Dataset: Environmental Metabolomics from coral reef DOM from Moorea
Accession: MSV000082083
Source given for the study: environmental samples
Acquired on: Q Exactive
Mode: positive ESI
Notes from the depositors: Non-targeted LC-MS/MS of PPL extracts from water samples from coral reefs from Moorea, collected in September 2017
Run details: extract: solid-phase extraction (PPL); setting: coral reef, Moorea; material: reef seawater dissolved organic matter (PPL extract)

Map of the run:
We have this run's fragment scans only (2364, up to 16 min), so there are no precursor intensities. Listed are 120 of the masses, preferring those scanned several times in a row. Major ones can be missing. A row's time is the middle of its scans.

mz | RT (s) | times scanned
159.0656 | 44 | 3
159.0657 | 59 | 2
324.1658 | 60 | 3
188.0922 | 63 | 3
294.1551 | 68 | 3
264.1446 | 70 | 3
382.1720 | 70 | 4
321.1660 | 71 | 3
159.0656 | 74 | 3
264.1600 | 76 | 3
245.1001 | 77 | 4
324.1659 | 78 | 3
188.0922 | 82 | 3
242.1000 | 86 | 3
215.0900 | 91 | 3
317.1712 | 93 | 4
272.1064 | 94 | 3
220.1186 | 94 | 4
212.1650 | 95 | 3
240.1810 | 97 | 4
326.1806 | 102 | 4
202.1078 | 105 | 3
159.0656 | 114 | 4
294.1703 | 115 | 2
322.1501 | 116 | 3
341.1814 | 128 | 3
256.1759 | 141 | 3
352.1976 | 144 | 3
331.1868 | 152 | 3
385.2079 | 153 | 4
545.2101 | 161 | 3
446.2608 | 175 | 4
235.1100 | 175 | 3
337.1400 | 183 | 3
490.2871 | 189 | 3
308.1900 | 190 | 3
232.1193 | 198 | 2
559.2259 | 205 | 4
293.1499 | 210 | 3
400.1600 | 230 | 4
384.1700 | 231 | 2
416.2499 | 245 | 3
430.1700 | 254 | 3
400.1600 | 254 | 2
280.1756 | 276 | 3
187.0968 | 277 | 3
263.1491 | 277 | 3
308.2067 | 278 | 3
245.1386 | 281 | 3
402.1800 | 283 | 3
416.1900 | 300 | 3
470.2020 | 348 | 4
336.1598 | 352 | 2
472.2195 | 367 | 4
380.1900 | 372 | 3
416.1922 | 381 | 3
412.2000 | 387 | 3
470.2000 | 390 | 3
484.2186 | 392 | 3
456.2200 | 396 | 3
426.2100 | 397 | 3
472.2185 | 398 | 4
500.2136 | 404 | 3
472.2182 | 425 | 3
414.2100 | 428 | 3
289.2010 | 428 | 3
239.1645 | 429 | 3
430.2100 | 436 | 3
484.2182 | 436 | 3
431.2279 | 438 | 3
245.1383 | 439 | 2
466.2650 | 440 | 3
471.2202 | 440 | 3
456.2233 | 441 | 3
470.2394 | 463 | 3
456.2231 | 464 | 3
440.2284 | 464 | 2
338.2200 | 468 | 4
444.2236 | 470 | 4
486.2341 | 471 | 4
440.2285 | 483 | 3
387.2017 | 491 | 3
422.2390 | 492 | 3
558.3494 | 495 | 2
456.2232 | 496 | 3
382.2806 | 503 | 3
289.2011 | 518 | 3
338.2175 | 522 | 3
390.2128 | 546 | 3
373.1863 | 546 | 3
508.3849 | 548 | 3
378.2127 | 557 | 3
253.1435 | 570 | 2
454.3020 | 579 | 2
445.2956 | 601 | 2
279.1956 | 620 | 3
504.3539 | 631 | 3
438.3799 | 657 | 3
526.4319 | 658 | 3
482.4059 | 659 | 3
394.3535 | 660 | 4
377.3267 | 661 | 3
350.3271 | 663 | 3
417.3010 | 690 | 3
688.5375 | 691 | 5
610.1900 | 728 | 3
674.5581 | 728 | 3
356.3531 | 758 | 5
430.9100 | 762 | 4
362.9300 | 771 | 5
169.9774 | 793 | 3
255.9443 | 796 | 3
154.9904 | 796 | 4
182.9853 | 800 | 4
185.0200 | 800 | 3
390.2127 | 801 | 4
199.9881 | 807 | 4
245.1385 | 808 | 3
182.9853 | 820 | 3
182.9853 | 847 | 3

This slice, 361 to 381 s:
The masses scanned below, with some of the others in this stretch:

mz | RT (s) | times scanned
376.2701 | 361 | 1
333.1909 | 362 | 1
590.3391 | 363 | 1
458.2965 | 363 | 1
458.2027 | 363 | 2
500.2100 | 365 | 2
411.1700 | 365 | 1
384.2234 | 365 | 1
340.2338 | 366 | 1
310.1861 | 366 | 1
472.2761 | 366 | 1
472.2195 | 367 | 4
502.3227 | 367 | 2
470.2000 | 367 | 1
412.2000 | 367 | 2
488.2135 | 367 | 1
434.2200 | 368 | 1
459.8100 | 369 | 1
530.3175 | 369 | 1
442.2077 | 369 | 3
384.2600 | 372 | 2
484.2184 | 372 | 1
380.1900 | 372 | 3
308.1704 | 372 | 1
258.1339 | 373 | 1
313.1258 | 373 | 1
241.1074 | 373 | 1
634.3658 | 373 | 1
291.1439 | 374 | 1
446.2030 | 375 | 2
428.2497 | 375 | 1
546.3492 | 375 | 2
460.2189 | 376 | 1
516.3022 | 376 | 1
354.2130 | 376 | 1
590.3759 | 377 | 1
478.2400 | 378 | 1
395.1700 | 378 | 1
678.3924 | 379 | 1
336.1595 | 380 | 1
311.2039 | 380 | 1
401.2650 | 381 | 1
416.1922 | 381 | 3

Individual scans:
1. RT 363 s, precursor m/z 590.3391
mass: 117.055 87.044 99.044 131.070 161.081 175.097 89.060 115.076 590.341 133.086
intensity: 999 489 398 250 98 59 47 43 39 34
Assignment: Ion C25H52NO14+, likely [M+NH4]+ of C25H48O14; structure open.
Ranked candidates for C25H48O14 [M+NH4]+:
  COC(=O)CCOCCOCCOCCOCCOCCOCCOCCOCCOCCOCCC(=O)O (26%)
  CC(=O)OCCOCCOCCOCCOCCOCCOCCOCCOCCOCCOCCC(=O)O (5%)
  COC(=O)CCOCCOCCOCCOCCOCCOCCOCCOCCOCCOCC(=O)OC (3%)
  something else (66%)
Peak assignments:
  87.044 C4H7O2+
  89.060 C4H9O2+
  99.044 C5H7O2+
  115.076 C6H11O2+
  117.055 C5H9O3+
  131.070 C6H11O3+
  161.081 C7H13O4+
  175.097 C8H15O4+
  590.341 C25H52NO14+ (precursor)

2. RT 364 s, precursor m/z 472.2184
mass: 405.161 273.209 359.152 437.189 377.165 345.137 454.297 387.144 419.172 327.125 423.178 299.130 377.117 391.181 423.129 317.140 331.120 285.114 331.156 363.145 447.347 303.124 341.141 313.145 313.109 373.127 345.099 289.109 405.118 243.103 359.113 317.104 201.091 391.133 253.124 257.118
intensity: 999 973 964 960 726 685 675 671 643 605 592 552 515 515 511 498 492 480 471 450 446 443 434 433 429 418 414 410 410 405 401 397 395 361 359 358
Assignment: Ion formula C22H34NO10+; adduct and structure open. A better scan would help confirm this.

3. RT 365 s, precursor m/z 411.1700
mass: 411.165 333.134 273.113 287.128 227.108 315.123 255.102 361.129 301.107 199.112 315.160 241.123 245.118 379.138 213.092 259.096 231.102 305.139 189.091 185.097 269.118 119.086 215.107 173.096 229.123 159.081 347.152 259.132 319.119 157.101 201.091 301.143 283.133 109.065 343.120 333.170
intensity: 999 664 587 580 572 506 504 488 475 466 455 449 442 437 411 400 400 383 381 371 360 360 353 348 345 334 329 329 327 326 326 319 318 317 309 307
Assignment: Likely calcium adduct ion: CaC16H34NO6Cl+.

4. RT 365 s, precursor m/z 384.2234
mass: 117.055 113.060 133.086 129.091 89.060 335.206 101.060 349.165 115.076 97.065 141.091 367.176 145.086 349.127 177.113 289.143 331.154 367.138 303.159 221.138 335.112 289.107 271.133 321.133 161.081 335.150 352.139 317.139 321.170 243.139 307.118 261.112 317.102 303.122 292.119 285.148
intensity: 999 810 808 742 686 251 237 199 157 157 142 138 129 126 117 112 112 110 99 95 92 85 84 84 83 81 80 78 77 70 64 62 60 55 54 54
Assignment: Best ion formula, uncertain: C16H34NO9+.
Peak assignments:
  89.060 C4H9O2+
  97.065 C6H9O+
  101.060 C5H9O2+
  113.060 C6H9O2+
  115.076 C6H11O2+
  117.055 C5H9O3+
  129.091 C7H13O2+
  133.086 C6H13O3+
  141.091 C8H13O2+
  145.086 C7H13O3+
  161.081 C7H13O4+
  177.113 C8H17O4+
  221.138 C10H21O5+

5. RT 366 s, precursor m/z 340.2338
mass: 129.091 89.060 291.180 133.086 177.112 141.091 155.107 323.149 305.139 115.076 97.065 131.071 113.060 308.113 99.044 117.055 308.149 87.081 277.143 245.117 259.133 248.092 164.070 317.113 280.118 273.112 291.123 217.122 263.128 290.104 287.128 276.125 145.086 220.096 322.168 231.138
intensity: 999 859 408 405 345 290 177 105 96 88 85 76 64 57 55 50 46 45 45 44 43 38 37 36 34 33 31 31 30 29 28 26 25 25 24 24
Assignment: Ion C15H34NO7+, likely [M+NH4]+ of C15H30O7; structure open. A better scan would help confirm this.
Peak assignments:
  87.081 C5H11O+
  89.060 C4H9O2+
  97.065 C6H9O+
  99.044 C5H7O2+
  113.060 C6H9O2+
  115.076 C6H11O2+
  117.055 C5H9O3+
  129.091 C7H13O2+
  131.071 C6H11O3+
  133.086 C6H13O3+
  141.091 C8H13O2+
  155.107 C9H15O2+
  177.112 C8H17O4+
  291.180 C14H27O6+

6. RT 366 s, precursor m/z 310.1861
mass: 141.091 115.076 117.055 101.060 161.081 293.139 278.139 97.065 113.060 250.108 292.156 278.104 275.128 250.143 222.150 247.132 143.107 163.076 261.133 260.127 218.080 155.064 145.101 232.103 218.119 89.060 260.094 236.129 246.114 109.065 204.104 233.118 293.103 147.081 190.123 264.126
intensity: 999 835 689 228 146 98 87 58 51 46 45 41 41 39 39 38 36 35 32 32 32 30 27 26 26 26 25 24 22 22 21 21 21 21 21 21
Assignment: Candidate ion formulas, none certain: C13H28NO7+ 0.75. Top candidate: [M+NH4]+ of C13H24O7. Assuming C13H28NO7+: assigned product ions: 161.081 C7H13O4+, 141.091 C8H13O2+, 117.055 C5H9O3+, 115.076 C6H11O2+, 113.060 C6H9O2+, 101.060 C5H9O2+, 97.065 C6H9O+.

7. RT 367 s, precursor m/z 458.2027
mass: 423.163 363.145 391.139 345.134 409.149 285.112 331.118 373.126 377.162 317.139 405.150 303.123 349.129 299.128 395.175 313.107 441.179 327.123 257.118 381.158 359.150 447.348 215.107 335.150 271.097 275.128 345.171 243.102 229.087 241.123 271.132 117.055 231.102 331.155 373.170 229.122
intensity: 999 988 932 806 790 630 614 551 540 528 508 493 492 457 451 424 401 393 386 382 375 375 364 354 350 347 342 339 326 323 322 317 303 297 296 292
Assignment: Ion C21H32NO10+, likely [M+NH4]+ of C21H28O10; structure open.
Peak assignments:
  117.055 C5H9O3+
  215.107 C14H15O2+
  229.087 C14H13O3+
  229.122 C15H17O2+
  231.102 C14H15O3+
  241.123 C16H17O2+
  243.102 C15H15O3+
  275.128 C16H19O4+
  299.128 C18H19O4+
  313.107 C18H17O5+
  317.139 C18H21O5+
  327.123 C19H19O5+
  331.118 C18H19O6+
  331.155 C19H23O5+
  335.150 C18H23O6+
  345.134 C19H21O6+
  345.171 C20H25O5+
  349.129 C18H21O7+
  359.150 C20H23O6+
  363.145 C19H23O7+
  391.139 C20H23O8+
  409.149 C20H25O9+

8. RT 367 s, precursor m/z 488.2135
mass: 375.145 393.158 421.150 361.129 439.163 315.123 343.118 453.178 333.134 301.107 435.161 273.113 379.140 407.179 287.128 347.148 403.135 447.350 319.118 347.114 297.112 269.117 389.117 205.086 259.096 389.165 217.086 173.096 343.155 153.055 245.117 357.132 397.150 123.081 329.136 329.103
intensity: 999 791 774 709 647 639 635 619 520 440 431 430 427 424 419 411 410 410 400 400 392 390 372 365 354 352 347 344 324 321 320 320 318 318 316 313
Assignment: Best ion formula, uncertain: C22H34NO11+.

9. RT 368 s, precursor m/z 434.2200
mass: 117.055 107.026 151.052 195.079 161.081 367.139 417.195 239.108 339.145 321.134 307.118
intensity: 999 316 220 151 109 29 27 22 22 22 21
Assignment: Low-mass fragments fit 161.081 C7H13O4+, 117.055 C5H9O3+.

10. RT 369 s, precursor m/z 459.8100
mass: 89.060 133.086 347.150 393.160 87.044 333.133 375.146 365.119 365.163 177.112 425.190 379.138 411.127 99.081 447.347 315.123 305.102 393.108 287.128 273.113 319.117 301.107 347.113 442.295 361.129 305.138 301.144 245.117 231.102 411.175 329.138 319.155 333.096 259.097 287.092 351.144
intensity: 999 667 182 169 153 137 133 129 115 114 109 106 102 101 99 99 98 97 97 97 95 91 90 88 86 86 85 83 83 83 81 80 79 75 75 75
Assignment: Low-mass fragments fit 133.086 C6H13O3+, 99.081 C6H11O+, 89.060 C4H9O2+, 87.044 C4H7O2+.

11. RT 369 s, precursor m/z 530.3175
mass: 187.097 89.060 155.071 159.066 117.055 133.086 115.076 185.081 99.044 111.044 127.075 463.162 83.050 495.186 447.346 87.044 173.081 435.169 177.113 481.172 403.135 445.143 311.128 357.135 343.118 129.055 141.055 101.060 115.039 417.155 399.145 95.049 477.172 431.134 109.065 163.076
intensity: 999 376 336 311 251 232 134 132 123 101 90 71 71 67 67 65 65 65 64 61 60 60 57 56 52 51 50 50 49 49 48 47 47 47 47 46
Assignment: Ion C23H48NO12+, likely [M+NH4]+ of C23H44O12; structure open.
Peak assignments:
  83.050 C5H7O+
  87.044 C4H7O2+
  89.060 C4H9O2+
  95.049 C6H7O+
  99.044 C5H7O2+
  101.060 C5H9O2+
  109.065 C7H9O+
  111.044 C6H7O2+
  115.039 C5H7O3+
  115.076 C6H11O2+
  117.055 C5H9O3+
  127.075 C7H11O2+
  129.055 C6H9O3+
  133.086 C6H13O3+
  141.055 C7H9O3+
  155.071 C8H11O3+
  159.066 C7H11O4+
  163.076 C10H11O2+
  173.081 C8H13O4+
  177.113 C8H17O4+
  185.081 C9H13O4+
  187.097 C9H15O4+

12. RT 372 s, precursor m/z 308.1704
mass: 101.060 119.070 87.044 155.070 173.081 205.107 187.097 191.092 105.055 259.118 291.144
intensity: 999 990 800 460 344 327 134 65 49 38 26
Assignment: Tentatively COC(=O)CC(C)OC(=O)CC(C)OC(=O)CC(C)O (C13H22O7, [M+NH4]+).
Ranked candidates for C13H22O7 [M+NH4]+:
  COC(=O)CC(C)OC(=O)CC(C)OC(=O)CC(C)O (51%)
  something else (49%)
Peak assignments:
  87.044 C4H7O2+
  101.060 C5H9O2+
  105.055 C4H9O3+
  119.070 C5H11O3+
  155.070 C8H11O3+
  173.081 C8H13O4+
  187.097 C9H15O4+
  191.092 C8H15O5+
  205.107 C9H17O5+

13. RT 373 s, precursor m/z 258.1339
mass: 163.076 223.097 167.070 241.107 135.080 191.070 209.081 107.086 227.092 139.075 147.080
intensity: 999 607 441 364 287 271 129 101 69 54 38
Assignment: Ion formula C12H20NO5+; adduct and structure open.
Peak assignments:
  107.086 C8H11+
  135.080 C9H11O+
  139.075 C8H11O2+
  163.076 C10H11O2+
  167.070 C9H11O3+ loss of C3H9NO2
  191.070 C11H11O3+
  209.081 C11H13O4+
  223.097 C12H15O4+ loss of H2O + NH3
  227.092 C11H15O5+ loss of CH5N
  241.107 C12H17O5+ loss of NH3

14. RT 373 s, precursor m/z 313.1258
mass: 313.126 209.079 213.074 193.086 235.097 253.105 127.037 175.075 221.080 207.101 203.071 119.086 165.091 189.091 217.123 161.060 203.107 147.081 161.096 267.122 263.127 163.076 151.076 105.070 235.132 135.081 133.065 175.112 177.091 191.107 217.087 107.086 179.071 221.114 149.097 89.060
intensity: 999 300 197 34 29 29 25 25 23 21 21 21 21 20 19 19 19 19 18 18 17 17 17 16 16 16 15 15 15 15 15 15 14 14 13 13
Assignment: Appears at about the same time as scan 12, and together they fit one molecule, C13H22O7, as [M+NH4]+ there and [M+Na]+ here. So this ion is probably C13H22NaO7+.
Ranked candidates for C13H22O7 [M+Na]+:
  COC(=O)CC(C)OC(=O)CC(C)OC(=O)CC(C)O (11%)
  something else (89%)
Peak assignments:
  89.060 C4H9O2+
  105.070 C8H9+
  107.086 C8H11+
  119.086 C9H11+
  127.037 C4H8NaO3+
  133.065 C9H9O+
  135.081 C9H11O+
  147.081 C10H11O+
  149.097 C10H13O+
  151.076 C9H11O2+
  161.060 C10H9O2+
  161.096 C11H13O+
  163.076 C10H11O2+
  165.091 C10H13O2+
  175.075 C11H11O2+
  175.112 C12H15O+
  177.091 C11H13O2+
  179.071 C10H11O3+
  189.091 C12H13O2+
  191.107 C12H15O2+
  193.086 C11H13O3+
  203.071 C12H11O3+
  207.101 C12H15O3+
  209.079 C9H14NaO4+
  213.074 C8H14NaO5+
  221.080 C10H14NaO4+ loss of C3H8O3
  221.114 C11H18NaO3+ loss of C2H4O4
  235.097 C13H15O4+
  253.105 C11H18NaO5+ loss of C2H4O2
  267.122 C12H20NaO5+ loss of CH2O2
  313.126 C13H22NaO7+ (precursor)

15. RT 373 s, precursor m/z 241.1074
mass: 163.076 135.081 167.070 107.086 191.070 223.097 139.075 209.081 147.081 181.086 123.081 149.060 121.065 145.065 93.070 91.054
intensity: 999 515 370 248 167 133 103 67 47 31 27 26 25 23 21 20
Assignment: Ion formula C12H17O5+; adduct and structure open.
Peak assignments:
  107.086 C8H11+
  135.081 C9H11O+
  139.075 C8H11O2+
  147.081 C10H11O+ loss of C2H6O4
  163.076 C10H11O2+ loss of C2H6O3
  167.070 C9H11O3+ loss of C3H6O2
  191.070 C11H11O3+
  209.081 C11H13O4+ loss of CH4O
  223.097 C12H15O4+ loss of H2O

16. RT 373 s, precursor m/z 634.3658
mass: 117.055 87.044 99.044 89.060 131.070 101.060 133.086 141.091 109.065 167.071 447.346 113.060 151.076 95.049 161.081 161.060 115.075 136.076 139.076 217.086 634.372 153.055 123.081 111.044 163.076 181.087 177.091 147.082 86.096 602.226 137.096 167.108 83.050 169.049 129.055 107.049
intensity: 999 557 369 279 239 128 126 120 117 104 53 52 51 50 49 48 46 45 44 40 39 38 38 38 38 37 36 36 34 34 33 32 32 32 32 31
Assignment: Ion C27H56NO15+, likely [M+NH4]+ of C27H52O15; structure open. Class: Carboxylic acids and derivatives.
Ranked candidates for C27H52O15 [M+NH4]+:
  COC(=O)CCOCCOCCOCCOCCOCCOCCOCCOCCOCCOCCOCCC(=O)O (23%)
  COC(=O)CCOCCOCCOCCOCCOCCOCCOCCOCCOCCOCCOCC(=O)OC (20%)
  CC(=O)OCCOCCOCCOCCOCCOCCOCCOCCOCCOCCOCCOCCC(=O)O (6%)
  something else (51%)
Peak assignments:
  87.044 C4H7O2+
  89.060 C4H9O2+
  95.049 C6H7O+
  99.044 C5H7O2+
  101.060 C5H9O2+
  109.065 C7H9O+
  113.060 C6H9O2+
  115.075 C6H11O2+
  117.055 C5H9O3+
  131.070 C6H11O3+
  133.086 C6H13O3+
  139.076 C8H11O2+
  141.091 C8H13O2+
  151.076 C9H11O2+
  161.060 C10H9O2+
  161.081 C7H13O4+
  167.071 C9H11O3+
  217.086 C13H13O3+
  634.372 C27H56NO15+ (precursor)

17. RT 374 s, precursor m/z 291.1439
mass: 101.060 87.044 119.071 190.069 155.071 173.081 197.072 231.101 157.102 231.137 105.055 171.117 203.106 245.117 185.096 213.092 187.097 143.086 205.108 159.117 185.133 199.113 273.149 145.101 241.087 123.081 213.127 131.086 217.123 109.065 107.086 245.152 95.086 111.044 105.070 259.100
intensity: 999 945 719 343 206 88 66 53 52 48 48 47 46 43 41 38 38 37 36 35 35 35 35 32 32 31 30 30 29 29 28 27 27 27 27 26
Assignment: Appears at about the same time as scan 12, and the two masses fit one molecule, C13H22O7, as [M+NH4]+ there and [M+H]+ here. So this ion is probably C13H23O7+.
Peak assignments:
  87.044 C4H7O2+
  101.060 C5H9O2+
  105.055 C4H9O3+
  119.071 C5H11O3+
  155.071 C8H11O3+
  157.102 C12H13+
  173.081 C8H13O4+

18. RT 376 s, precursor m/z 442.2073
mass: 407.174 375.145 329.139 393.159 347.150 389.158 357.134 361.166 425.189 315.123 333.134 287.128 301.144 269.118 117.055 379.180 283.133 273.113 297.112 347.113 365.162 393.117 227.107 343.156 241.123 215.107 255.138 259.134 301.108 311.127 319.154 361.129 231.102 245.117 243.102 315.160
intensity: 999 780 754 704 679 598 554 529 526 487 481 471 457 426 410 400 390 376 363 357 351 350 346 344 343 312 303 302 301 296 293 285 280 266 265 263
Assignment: Ion C21H32NO9+, likely [M+NH4]+ of C21H28O9; structure open.
Peak assignments:
  117.055 C5H9O3+
  215.107 C14H15O2+
  227.107 C15H15O2+
  231.102 C14H15O3+
  241.123 C16H17O2+
  243.102 C15H15O3+
  245.117 C15H17O3+
  259.134 C16H19O3+
  283.133 C18H19O3+
  297.112 C18H17O4+
  301.144 C18H21O4+
  311.127 C19H19O4+
  315.123 C18H19O5+
  315.160 C19H23O4+
  319.154 C18H23O5+
  329.139 C19H21O5+
  333.134 C18H21O6+
  343.156 C20H23O5+
  347.113 C18H19O7+
  347.150 C19H23O6+
  357.134 C20H21O6+
  361.129 C19H21O7+
  361.166 C20H25O6+
  375.145 C20H23O7+

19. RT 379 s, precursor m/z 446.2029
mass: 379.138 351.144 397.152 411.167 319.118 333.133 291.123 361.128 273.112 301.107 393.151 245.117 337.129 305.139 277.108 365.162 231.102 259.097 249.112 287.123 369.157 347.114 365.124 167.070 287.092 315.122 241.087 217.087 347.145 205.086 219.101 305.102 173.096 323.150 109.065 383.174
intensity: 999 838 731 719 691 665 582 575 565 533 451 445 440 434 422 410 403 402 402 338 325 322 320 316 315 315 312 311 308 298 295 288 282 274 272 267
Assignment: Ion formula C20H32NO10+; adduct and structure open.
Peak assignments:
  109.065 C7H9O+
  167.070 C9H11O3+
  173.096 C12H13O+
  205.086 C12H13O3+
  217.087 C13H13O3+
  231.102 C14H15O3+
  241.087 C15H13O3+
  245.117 C15H17O3+
  249.112 C14H17O4+
  301.107 C17H17O5+
  305.139 C17H21O5+
  315.122 C18H19O5+
  319.118 C17H19O6+
  323.150 C17H23O6+
  333.133 C18H21O6+
  337.129 C17H21O7+
  347.114 C18H19O7+
  351.144 C18H23O7+
  361.128 C19H21O7+
  365.124 C18H21O8+
  411.167 C20H27O9+ loss of H2O + NH3

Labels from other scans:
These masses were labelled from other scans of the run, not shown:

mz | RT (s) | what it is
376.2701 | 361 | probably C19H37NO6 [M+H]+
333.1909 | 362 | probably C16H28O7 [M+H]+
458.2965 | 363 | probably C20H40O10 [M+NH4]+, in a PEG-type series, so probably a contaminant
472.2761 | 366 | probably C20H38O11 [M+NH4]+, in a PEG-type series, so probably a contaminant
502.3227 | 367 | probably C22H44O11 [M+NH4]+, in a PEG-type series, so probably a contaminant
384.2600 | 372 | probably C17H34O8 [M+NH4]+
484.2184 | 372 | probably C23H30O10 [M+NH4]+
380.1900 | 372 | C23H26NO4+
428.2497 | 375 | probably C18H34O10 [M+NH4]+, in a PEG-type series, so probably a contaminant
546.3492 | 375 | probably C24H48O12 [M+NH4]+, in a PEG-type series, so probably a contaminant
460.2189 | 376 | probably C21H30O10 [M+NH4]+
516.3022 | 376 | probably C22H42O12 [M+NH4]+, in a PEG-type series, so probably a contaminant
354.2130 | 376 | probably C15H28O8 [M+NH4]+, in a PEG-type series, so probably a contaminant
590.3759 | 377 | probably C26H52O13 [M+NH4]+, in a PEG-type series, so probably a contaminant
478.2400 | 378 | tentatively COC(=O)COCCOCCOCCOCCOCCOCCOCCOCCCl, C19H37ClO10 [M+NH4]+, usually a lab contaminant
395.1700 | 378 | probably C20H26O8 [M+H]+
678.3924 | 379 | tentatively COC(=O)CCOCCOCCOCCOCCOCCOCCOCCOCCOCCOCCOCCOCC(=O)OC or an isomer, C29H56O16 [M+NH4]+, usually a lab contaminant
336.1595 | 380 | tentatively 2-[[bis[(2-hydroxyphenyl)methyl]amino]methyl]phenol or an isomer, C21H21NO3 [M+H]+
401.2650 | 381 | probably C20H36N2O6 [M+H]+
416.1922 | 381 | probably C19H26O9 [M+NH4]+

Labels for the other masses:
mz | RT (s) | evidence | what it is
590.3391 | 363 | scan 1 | probably C25H48O14 [M+NH4]+, in a PEG-type series, so probably a contaminant
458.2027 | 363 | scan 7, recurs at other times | probably C21H28O10 [M+NH4]+ (perhaps background, or a peak's tail)
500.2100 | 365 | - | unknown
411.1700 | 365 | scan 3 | probably a calcium adduct ion
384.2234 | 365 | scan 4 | tentatively C16H34NO9+, in a PEG-type series, so probably a contaminant
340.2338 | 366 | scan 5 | probably C15H30O7 [M+NH4]+
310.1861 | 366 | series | probably an ethoxylated polymer, one of a series 44.026 Da apart in neutral mass
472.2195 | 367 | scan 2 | probably C22H34NO10+
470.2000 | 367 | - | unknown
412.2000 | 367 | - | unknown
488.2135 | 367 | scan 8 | tentatively C22H34NO11+
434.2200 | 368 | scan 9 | unknown
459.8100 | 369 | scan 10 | unknown
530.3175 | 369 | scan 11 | probably C23H44O12 [M+NH4]+, in a PEG-type series, so probably a contaminant
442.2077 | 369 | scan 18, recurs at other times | probably C21H28O9 [M+NH4]+ (perhaps background, or a peak's tail)
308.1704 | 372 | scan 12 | tentatively COC(=O)CC(C)OC(=O)CC(C)OC(=O)CC(C)O, C13H22O7 [M+NH4]+
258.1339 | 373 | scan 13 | C12H20NO5+
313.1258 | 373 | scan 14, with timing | probably [M+Na]+ of the molecule that gives 308.1704 (tentatively COC(=O)CC(C)OC(=O)CC(C)OC(=O)CC(C)O)
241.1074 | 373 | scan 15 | C12H17O5+
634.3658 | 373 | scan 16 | probably C27H52O15 [M+NH4]+, in a PEG-type series, so probably a contaminant
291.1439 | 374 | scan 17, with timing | probably [M+H]+ of the molecule that gives 308.1704 (tentatively COC(=O)CC(C)OC(=O)CC(C)OC(=O)CC(C)O)
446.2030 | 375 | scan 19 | C20H32NO10+
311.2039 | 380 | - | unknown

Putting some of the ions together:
- At 372 s, 3 masses probably come from one molecule, tentatively COC(=O)CC(C)OC(=O)CC(C)OC(=O)CC(C)O (C13H22O7): 308.1704 [M+NH4]+, 291.1439 [M+H]+ and 313.1258 [M+Na]+.